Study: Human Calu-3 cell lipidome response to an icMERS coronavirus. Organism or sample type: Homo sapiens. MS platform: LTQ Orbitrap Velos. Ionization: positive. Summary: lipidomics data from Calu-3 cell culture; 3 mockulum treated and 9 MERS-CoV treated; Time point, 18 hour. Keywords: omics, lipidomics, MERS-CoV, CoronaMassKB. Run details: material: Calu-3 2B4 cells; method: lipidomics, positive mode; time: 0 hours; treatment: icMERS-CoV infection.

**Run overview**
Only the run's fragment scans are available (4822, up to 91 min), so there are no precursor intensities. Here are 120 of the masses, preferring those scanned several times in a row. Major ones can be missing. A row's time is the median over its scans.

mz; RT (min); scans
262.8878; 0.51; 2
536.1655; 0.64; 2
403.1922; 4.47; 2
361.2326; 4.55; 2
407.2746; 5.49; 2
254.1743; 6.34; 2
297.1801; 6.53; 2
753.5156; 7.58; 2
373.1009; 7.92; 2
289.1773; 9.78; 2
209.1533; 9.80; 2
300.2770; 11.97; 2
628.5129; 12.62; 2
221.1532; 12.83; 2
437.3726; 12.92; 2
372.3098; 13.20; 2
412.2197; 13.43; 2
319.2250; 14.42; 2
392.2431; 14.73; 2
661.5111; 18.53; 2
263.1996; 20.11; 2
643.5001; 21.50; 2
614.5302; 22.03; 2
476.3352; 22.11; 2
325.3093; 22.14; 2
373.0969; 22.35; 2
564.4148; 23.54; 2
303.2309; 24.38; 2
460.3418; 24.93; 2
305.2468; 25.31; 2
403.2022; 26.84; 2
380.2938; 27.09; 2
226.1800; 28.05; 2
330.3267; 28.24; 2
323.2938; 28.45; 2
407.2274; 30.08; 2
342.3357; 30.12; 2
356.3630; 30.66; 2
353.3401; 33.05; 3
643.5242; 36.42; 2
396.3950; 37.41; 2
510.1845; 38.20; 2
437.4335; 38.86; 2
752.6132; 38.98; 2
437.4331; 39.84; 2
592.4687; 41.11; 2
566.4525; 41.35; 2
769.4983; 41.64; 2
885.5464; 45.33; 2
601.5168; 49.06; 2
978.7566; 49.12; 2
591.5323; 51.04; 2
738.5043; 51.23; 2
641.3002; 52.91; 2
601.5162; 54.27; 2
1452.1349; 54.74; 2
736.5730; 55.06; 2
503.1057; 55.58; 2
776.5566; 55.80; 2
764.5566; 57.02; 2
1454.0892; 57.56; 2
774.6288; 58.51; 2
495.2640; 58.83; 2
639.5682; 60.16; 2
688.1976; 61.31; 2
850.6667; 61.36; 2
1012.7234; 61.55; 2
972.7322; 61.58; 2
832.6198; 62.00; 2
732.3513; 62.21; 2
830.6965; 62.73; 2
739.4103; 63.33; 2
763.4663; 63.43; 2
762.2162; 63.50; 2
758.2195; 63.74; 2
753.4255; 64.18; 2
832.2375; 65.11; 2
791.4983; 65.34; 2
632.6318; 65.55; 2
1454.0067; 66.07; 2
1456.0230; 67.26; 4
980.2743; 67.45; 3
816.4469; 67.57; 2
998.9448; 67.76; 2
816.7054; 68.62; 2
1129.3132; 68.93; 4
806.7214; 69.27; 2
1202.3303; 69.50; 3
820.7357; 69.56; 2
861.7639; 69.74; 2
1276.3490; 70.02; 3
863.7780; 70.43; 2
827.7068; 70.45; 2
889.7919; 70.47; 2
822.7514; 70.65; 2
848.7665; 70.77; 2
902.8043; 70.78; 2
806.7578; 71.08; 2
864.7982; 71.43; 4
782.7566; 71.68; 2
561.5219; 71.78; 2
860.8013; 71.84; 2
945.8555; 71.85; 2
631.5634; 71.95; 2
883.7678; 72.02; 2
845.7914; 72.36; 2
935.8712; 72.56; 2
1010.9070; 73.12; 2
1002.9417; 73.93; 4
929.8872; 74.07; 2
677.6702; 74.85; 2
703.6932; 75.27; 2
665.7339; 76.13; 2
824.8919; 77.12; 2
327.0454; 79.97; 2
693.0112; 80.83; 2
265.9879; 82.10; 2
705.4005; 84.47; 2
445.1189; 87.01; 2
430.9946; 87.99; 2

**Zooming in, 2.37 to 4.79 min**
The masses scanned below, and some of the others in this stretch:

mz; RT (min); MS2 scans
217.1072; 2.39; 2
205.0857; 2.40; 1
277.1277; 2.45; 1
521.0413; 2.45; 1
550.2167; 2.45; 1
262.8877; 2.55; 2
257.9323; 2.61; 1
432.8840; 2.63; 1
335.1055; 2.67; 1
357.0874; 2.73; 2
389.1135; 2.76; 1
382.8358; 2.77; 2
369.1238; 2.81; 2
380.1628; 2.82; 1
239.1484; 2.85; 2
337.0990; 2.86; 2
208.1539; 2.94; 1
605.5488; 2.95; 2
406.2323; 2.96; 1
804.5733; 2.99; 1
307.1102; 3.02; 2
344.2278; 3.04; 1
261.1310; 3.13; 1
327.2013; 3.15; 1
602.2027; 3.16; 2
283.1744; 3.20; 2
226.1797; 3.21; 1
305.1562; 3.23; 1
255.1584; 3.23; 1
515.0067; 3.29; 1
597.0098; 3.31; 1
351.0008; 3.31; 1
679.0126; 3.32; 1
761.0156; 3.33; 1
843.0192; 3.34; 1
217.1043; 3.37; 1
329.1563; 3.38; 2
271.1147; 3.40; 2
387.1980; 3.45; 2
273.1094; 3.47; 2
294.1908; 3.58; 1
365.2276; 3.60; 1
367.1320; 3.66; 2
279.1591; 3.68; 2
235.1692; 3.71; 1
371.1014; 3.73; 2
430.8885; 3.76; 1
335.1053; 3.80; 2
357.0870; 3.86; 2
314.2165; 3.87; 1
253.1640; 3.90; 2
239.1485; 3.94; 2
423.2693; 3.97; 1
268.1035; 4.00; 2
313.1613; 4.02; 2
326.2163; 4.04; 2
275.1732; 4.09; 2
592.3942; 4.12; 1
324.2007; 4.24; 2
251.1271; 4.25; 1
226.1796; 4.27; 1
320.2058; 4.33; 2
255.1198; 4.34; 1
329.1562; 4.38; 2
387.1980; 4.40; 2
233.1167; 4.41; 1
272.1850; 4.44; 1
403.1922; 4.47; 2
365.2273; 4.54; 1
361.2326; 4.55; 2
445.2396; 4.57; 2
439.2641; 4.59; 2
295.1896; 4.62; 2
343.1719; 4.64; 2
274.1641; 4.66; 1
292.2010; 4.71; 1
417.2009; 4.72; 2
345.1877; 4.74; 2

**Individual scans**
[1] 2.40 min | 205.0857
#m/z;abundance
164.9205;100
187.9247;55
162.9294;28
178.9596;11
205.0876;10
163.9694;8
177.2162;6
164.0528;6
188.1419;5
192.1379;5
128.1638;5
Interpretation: Reads as inorganic or metal-containing ion.

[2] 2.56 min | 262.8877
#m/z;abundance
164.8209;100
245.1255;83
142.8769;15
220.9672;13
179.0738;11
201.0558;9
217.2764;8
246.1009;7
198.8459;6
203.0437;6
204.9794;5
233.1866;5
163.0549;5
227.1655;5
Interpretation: Reads as inorganic or metal-containing ion. A better scan would help confirm this.

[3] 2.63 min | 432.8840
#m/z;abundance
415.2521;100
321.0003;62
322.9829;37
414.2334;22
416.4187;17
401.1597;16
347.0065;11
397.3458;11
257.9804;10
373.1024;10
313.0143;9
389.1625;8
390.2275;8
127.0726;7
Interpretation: Reads as inorganic or metal-containing ion. A better scan would help confirm this.

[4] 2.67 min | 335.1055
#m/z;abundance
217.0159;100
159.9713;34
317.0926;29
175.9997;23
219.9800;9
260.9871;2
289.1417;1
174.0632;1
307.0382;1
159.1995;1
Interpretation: Composition C16H19N2O4S+; not identified further. A better scan would help confirm this. Much of the strong signal is not assigned to this ion.

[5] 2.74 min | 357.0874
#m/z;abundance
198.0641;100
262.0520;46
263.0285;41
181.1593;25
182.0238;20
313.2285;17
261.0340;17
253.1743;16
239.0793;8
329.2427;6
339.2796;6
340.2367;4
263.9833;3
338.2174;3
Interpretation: [M+Na]+ of C16H18N2O4S; probably Penicillin G, CC1(C)SC2C(NC(=O)Cc3ccccc3)C(=O)N2C1C(=O)O or a near isomer. Class: Peptidomimetics. A better scan would help confirm this.
Peaks: 198.0641 C8H10N2O4+• | 239.0793 C12H12N2NaO2+ (C4H6O2S lost)

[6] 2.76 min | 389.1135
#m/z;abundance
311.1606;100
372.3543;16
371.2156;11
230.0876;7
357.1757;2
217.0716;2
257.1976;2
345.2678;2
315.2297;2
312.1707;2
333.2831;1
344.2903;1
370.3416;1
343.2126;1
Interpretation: Composition C17H22N2NaO5S+; not identified further. This ion alone may not settle the call. Much of the strong signal is not assigned to this ion.

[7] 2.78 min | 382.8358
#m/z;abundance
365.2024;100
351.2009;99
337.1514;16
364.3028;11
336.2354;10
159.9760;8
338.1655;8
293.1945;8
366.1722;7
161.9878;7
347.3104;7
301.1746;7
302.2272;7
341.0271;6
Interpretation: Reads as inorganic or metal-containing ion. A better scan would help confirm this.

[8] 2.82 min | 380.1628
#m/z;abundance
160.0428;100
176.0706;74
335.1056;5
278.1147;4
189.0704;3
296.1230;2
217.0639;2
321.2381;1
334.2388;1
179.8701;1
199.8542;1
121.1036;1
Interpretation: Tentative composition C18H26N3O4S+. A better scan would help confirm this.
Peaks: 160.0428 C6H10NO2S+ | 176.0706 C10H10NO2+ | 278.1147 C13H16N3O4+ (C5H10S lost) | 335.1056 C16H19N2O4S+ (C2H7N lost)

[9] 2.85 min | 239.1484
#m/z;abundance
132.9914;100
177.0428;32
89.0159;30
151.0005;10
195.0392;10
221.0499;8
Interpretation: Composition C10H23O6+; not identified further. A better scan would help confirm this. Much of the strong signal is not assigned to this ion.

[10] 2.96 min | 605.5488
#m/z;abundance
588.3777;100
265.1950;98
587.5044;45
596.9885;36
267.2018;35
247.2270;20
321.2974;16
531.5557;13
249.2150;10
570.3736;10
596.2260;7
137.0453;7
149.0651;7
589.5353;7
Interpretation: Composition C39H73O4+; not identified further. A better scan would help confirm this.

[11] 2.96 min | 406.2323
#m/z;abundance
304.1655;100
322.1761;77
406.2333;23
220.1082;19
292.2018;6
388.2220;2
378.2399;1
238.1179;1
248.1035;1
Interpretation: Tentative formulas, best first: C21H32N3O5+, score 0.85. Top candidate: [M+H]+ of C21H31N3O5. Under C21H32N3O5+: peaks explained: 322.1761 C16H24N3O4+, 304.1655 C16H22N3O3+, 292.2018 C16H26N3O2+, 220.1082 C11H14N3O2+. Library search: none.

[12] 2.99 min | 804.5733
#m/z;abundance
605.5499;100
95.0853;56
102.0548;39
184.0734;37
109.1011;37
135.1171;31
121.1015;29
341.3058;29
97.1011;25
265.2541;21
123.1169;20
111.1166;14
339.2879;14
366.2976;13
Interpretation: Likely formula C43H82NO10P ([M+H]+, ion C43H83NO10P+).
Peaks: 95.0853 C7H11+ | 97.1011 C7H13+ | 102.0548 C4H8NO2+ | 109.1011 C8H13+ | 111.1166 C8H15+ | 121.1015 C9H13+ | 123.1169 C9H15+ | 135.1171 C10H15+ | 184.0734 C5H15NO4P+ | 339.2879 C21H39O3+ | 341.3058 C21H41O3+ | 605.5499 C39H73O4+ (C4H10NO6P lost)

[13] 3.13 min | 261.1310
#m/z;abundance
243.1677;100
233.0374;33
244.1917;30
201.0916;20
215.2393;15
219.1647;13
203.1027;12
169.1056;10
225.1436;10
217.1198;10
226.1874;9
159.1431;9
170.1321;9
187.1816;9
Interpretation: Tentative composition C10H22NaO6+. This ion alone may not settle the call. Much of the strong signal is not assigned to this ion.

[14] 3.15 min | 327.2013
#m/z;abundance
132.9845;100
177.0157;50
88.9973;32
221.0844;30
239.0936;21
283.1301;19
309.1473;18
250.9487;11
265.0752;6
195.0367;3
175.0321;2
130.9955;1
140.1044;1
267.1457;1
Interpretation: Tentative composition C14H31O8+. A better scan would help confirm this. Much of the strong signal is not assigned to this ion.

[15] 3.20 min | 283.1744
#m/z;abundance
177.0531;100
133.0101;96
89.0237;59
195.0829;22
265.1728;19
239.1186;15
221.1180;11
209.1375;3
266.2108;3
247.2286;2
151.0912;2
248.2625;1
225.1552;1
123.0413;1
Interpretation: Composition C12H27O7+; not identified further. A better scan would help confirm this. Much of the strong signal is not assigned to this ion.

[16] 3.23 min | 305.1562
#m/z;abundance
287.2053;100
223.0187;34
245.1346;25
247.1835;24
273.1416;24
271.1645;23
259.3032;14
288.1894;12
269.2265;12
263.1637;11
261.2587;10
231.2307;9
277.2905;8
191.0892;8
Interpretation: Composition C12H26NaO7+; not identified further. This ion alone may not settle the call.

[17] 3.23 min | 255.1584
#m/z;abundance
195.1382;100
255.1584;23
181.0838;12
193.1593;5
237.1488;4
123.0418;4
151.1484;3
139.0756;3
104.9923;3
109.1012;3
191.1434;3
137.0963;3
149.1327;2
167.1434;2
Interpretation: Likely formula C14H22O4 ([M+H]+, ion C14H23O4+).
Peaks: 193.1593 C13H21O+ (CH2O3 lost) | 195.1382 C12H19O2+ (C2H4O2 lost) | 255.1584 C14H23O4+ (precursor)

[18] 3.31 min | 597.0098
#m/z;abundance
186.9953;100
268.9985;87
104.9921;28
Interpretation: Reads as salt cluster ion (C14H21O14Na8+).

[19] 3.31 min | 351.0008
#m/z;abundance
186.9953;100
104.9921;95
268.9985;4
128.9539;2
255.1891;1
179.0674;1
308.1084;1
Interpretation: Reads as salt cluster ion (C8H12O8Na5+).

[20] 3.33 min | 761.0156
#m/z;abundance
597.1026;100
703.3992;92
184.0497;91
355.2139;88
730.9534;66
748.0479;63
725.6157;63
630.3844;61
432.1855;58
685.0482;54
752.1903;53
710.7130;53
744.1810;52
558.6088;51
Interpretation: Reads as salt cluster ion (C18H27O18Na10+). A better scan would help confirm this.

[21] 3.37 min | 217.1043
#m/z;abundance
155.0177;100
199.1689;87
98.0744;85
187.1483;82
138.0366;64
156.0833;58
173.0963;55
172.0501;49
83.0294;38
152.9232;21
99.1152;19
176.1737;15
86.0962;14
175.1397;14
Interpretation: Fragments with one fitting formula: 86.0962 C5H12N+. Formula: undetermined. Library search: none.

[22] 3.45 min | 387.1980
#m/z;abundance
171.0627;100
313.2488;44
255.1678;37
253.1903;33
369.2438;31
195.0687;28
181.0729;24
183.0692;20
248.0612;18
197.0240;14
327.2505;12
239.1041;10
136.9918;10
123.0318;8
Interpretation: Tentative composition C17H32NaO8+. A better scan would help confirm this. Much of the strong signal is not assigned to this ion.

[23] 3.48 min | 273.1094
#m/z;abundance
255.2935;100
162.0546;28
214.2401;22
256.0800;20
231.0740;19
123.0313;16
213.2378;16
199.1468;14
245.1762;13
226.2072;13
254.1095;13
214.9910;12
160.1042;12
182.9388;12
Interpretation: Composition C14H18NaO4+; not identified further. This ion alone may not settle the call. Much of the strong signal is not assigned to this ion.

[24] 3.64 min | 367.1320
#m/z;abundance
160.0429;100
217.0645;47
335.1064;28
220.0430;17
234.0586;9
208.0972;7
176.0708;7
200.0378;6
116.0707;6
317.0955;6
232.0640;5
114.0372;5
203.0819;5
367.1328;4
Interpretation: [M+H]+ of C17H22N2O5S, probably COC(=O)C(NC(=O)Cc1ccccc1)C1NC(C(=O)O)C(C)(C)S1. Class: Carboxylic acids and derivatives.
Peaks: 114.0372 C5H8NS+ | 116.0707 C5H10NO2+ | 160.0429 C6H10NO2S+ (*C1NC(C(=O)O)C(C)(C)S1) | 176.0708 C10H10NO2+ (C7H13NO3S lost) | 200.0378 C8H10NO3S+ (C9H13NO2 lost) | 203.0819 C11H11N2O2+ (C6H12O3S lost) | 208.0972 C11H14NO3+ (*C(NC(=O)Cc1ccccc1)C(=O)OC) | 220.0430 C11H10NO2S+ (C6H13NO3 lost) | 232.0640 C9H14NO4S+ (*C(C(=O)OC)C1NC(C(=O)O)C(C)(C)S1) | 234.0586 C12H12NO2S+ (C5H11NO3 lost) | 317.0955 C16H17N2O3S+ | 335.1064 C16H19N2O4S+ (CH4O lost) | 367.1328 C17H23N2O5S+ (precursor)
Structure candidates for C17H22N2O5S [M+H]+, most likely first: COC(=O)C(NC(=O)Cc1ccccc1)C1NC(C(=O)O)C(C)(C)S1 (0.72) | none of these (0.28)

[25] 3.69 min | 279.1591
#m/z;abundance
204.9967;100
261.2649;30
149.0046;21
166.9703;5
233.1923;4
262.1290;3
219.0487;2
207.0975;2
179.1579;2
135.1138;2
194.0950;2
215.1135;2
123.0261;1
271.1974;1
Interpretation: Tentative composition C16H23O4+. A better scan would help confirm this. Much of the strong signal is not assigned to this ion.

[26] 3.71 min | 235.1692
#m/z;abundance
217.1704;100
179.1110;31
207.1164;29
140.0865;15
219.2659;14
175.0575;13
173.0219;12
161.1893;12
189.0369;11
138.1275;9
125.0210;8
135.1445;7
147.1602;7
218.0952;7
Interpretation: Tentative composition C15H23O2+. A better scan would help confirm this. Much of the strong signal is not assigned to this ion.

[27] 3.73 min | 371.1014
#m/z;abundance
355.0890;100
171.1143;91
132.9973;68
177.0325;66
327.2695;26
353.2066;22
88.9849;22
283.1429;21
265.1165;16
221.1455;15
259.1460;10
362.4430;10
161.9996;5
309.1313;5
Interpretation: Reads as siloxane background ion. A better scan would help confirm this.

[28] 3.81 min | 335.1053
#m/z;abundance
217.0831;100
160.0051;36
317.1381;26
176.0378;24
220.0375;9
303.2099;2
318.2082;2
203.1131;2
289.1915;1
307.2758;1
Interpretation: Composition C16H19N2O4S+; not identified further. A better scan would help confirm this. Much of the strong signal is not assigned to this ion.

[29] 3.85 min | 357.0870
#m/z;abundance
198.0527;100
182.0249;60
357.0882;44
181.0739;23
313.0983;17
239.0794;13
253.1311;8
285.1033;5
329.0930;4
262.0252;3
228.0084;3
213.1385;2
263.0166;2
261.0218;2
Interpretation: [M+Na]+ of C16H18N2O4S; probably Penicillin G, CC1(C)SC2C(NC(=O)Cc3ccccc3)C(=O)N2C1C(=O)O or a near isomer. Class: Peptidomimetics.
Peaks: 181.0739 C10H10N2Na+ (C6H8O4S lost) | 182.0249 C6H9NNaO2S+ (C10H9NO2 lost) | 198.0527 C10H9NNaO2+ (C6H9NO2S lost) | 239.0794 C12H12N2NaO2+ (C4H6O2S lost) | 253.1311 C14H18N2NaO+ (C2O3S lost) | 285.1033 C14H18N2NaOS+ (C2O3 lost) | 313.0983 C15H18N2NaO2S+ (CO2 lost) | 357.0882 C16H18N2NaO4S+ (precursor)

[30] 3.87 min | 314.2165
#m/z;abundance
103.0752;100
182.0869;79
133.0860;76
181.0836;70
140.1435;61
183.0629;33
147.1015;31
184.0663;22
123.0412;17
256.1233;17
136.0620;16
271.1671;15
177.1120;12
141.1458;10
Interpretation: Tentative composition C13H32NO7+.

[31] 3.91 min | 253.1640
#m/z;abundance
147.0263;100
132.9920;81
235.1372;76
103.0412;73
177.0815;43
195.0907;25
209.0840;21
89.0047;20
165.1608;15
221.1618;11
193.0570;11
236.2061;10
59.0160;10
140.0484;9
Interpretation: Composition C11H25O6+; not identified further. A better scan would help confirm this. Much of the strong signal is not assigned to this ion.

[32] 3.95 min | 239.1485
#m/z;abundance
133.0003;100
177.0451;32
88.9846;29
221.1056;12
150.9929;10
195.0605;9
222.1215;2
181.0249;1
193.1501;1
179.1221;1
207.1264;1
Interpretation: Composition C10H23O6+; not identified further. A better scan would help confirm this. Much of the strong signal is not assigned to this ion.

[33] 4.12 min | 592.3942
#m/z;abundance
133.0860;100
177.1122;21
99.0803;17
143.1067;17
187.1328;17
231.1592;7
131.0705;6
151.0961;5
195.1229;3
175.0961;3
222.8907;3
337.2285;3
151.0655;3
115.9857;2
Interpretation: Fragments with one fitting formula: 143.1067 C8H15O2+, 133.0860 C6H13O3+, 131.0705 C6H11O3+, 99.0803 C6H11O+. Commonly read as 133.0860 (polyethylene glycol unit), though other structures fit. Tentative formulas, best first: C32H54N3O7+, score 0.48. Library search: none.

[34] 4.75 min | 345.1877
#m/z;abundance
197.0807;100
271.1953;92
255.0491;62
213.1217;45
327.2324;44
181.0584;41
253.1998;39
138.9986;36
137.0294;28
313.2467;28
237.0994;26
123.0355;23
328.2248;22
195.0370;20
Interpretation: Tentative composition C21H29O2S+. The call may need more than this one scan. Much of the strong signal is not assigned to this ion.

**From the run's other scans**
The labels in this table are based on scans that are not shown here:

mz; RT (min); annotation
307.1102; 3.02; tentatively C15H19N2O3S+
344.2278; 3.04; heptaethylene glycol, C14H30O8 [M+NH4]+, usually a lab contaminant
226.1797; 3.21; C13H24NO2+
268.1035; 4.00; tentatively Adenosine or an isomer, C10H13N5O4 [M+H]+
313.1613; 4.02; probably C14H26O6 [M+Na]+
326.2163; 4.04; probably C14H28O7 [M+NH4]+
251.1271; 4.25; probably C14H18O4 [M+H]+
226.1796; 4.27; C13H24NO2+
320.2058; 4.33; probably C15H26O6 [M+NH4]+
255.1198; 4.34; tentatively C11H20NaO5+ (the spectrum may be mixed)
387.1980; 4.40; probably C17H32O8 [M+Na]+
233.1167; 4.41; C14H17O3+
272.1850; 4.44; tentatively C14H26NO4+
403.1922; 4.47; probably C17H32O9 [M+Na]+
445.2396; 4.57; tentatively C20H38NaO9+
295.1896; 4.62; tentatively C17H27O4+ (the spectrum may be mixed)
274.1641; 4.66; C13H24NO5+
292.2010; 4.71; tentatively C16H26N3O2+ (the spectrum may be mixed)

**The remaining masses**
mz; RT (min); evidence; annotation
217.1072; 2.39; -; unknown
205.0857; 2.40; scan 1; probably an inorganic or metal-containing ion
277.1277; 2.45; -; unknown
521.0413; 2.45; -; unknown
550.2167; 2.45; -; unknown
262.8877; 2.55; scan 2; probably an inorganic or metal-containing ion
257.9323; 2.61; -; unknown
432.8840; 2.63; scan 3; probably an inorganic or metal-containing ion
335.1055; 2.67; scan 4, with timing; probably [M+H]+ of the molecule that gives 357.0874 (likely Penicillin G or an isomer)
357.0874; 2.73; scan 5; likely Penicillin G or an isomer, C16H18N2O4S [M+Na]+
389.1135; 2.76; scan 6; probably C17H22N2NaO5S+ (the spectrum may be mixed)
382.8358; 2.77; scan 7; probably an inorganic or metal-containing ion
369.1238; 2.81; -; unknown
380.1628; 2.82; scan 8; tentatively C18H26N3O4S+
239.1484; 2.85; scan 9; probably C10H23O6+ (the spectrum may be mixed)
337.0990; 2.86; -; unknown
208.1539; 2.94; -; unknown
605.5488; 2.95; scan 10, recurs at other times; probably C39H73O4+ (perhaps background, or a peak's tail)
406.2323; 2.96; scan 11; unknown
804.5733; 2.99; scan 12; probably C43H82NO10P [M+H]+
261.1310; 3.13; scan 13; tentatively C10H22NaO6+ (the spectrum may be mixed)
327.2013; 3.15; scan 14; tentatively C14H31O8+ (the spectrum may be mixed)
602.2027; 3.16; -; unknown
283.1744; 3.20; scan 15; probably C12H27O7+ (the spectrum may be mixed)
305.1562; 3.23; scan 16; probably C12H26NaO7+
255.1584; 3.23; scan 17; probably C14H22O4 [M+H]+
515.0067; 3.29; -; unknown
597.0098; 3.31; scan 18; probably a salt cluster ion
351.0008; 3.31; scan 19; probably a salt cluster ion
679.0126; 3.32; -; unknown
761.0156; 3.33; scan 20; probably a salt cluster ion
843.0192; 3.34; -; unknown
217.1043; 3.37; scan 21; unknown
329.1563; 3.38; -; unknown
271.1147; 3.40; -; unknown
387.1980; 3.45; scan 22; tentatively C17H32NaO8+ (the spectrum may be mixed)
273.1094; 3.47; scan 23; probably C14H18NaO4+ (the spectrum may be mixed)
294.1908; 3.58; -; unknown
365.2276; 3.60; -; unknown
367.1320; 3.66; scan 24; likely COC(=O)C(NC(=O)Cc1ccccc1)C1NC(C(=O)O)C(C)(C)S1, C17H22N2O5S [M+H]+
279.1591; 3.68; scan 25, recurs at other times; tentatively C16H23O4+ (the spectrum may be mixed) (perhaps background, or a peak's tail)
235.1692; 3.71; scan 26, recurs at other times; tentatively C15H23O2+ (the spectrum may be mixed) (perhaps background, or a peak's tail)
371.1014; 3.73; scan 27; probably a siloxane background ion
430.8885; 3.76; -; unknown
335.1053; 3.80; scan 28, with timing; probably [M+H]+ of the molecule that gives 357.0870 (likely Penicillin G or an isomer)
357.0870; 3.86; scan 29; likely Penicillin G or an isomer, C16H18N2O4S [M+Na]+
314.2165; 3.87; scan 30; tentatively C13H32NO7+
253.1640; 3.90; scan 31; probably C11H25O6+ (the spectrum may be mixed)
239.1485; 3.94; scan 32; probably C10H23O6+ (the spectrum may be mixed)
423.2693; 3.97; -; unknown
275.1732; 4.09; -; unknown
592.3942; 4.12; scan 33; unknown
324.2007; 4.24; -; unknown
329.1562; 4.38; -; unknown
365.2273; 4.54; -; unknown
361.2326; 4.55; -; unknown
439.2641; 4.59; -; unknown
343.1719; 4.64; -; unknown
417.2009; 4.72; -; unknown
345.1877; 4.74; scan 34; tentatively C21H29O2S+ (the spectrum may be mixed)

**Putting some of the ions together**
- At 2.73 min, 2 masses probably come from one molecule, likely Penicillin G or an isomer (C16H18N2O4S): 357.0874 [M+Na]+ and 335.1055 [M+H]+.
- At 3.86 min, 2 masses probably come from one molecule, likely Penicillin G or an isomer (C16H18N2O4S): 357.0870 [M+Na]+ and 335.1053 [M+H]+.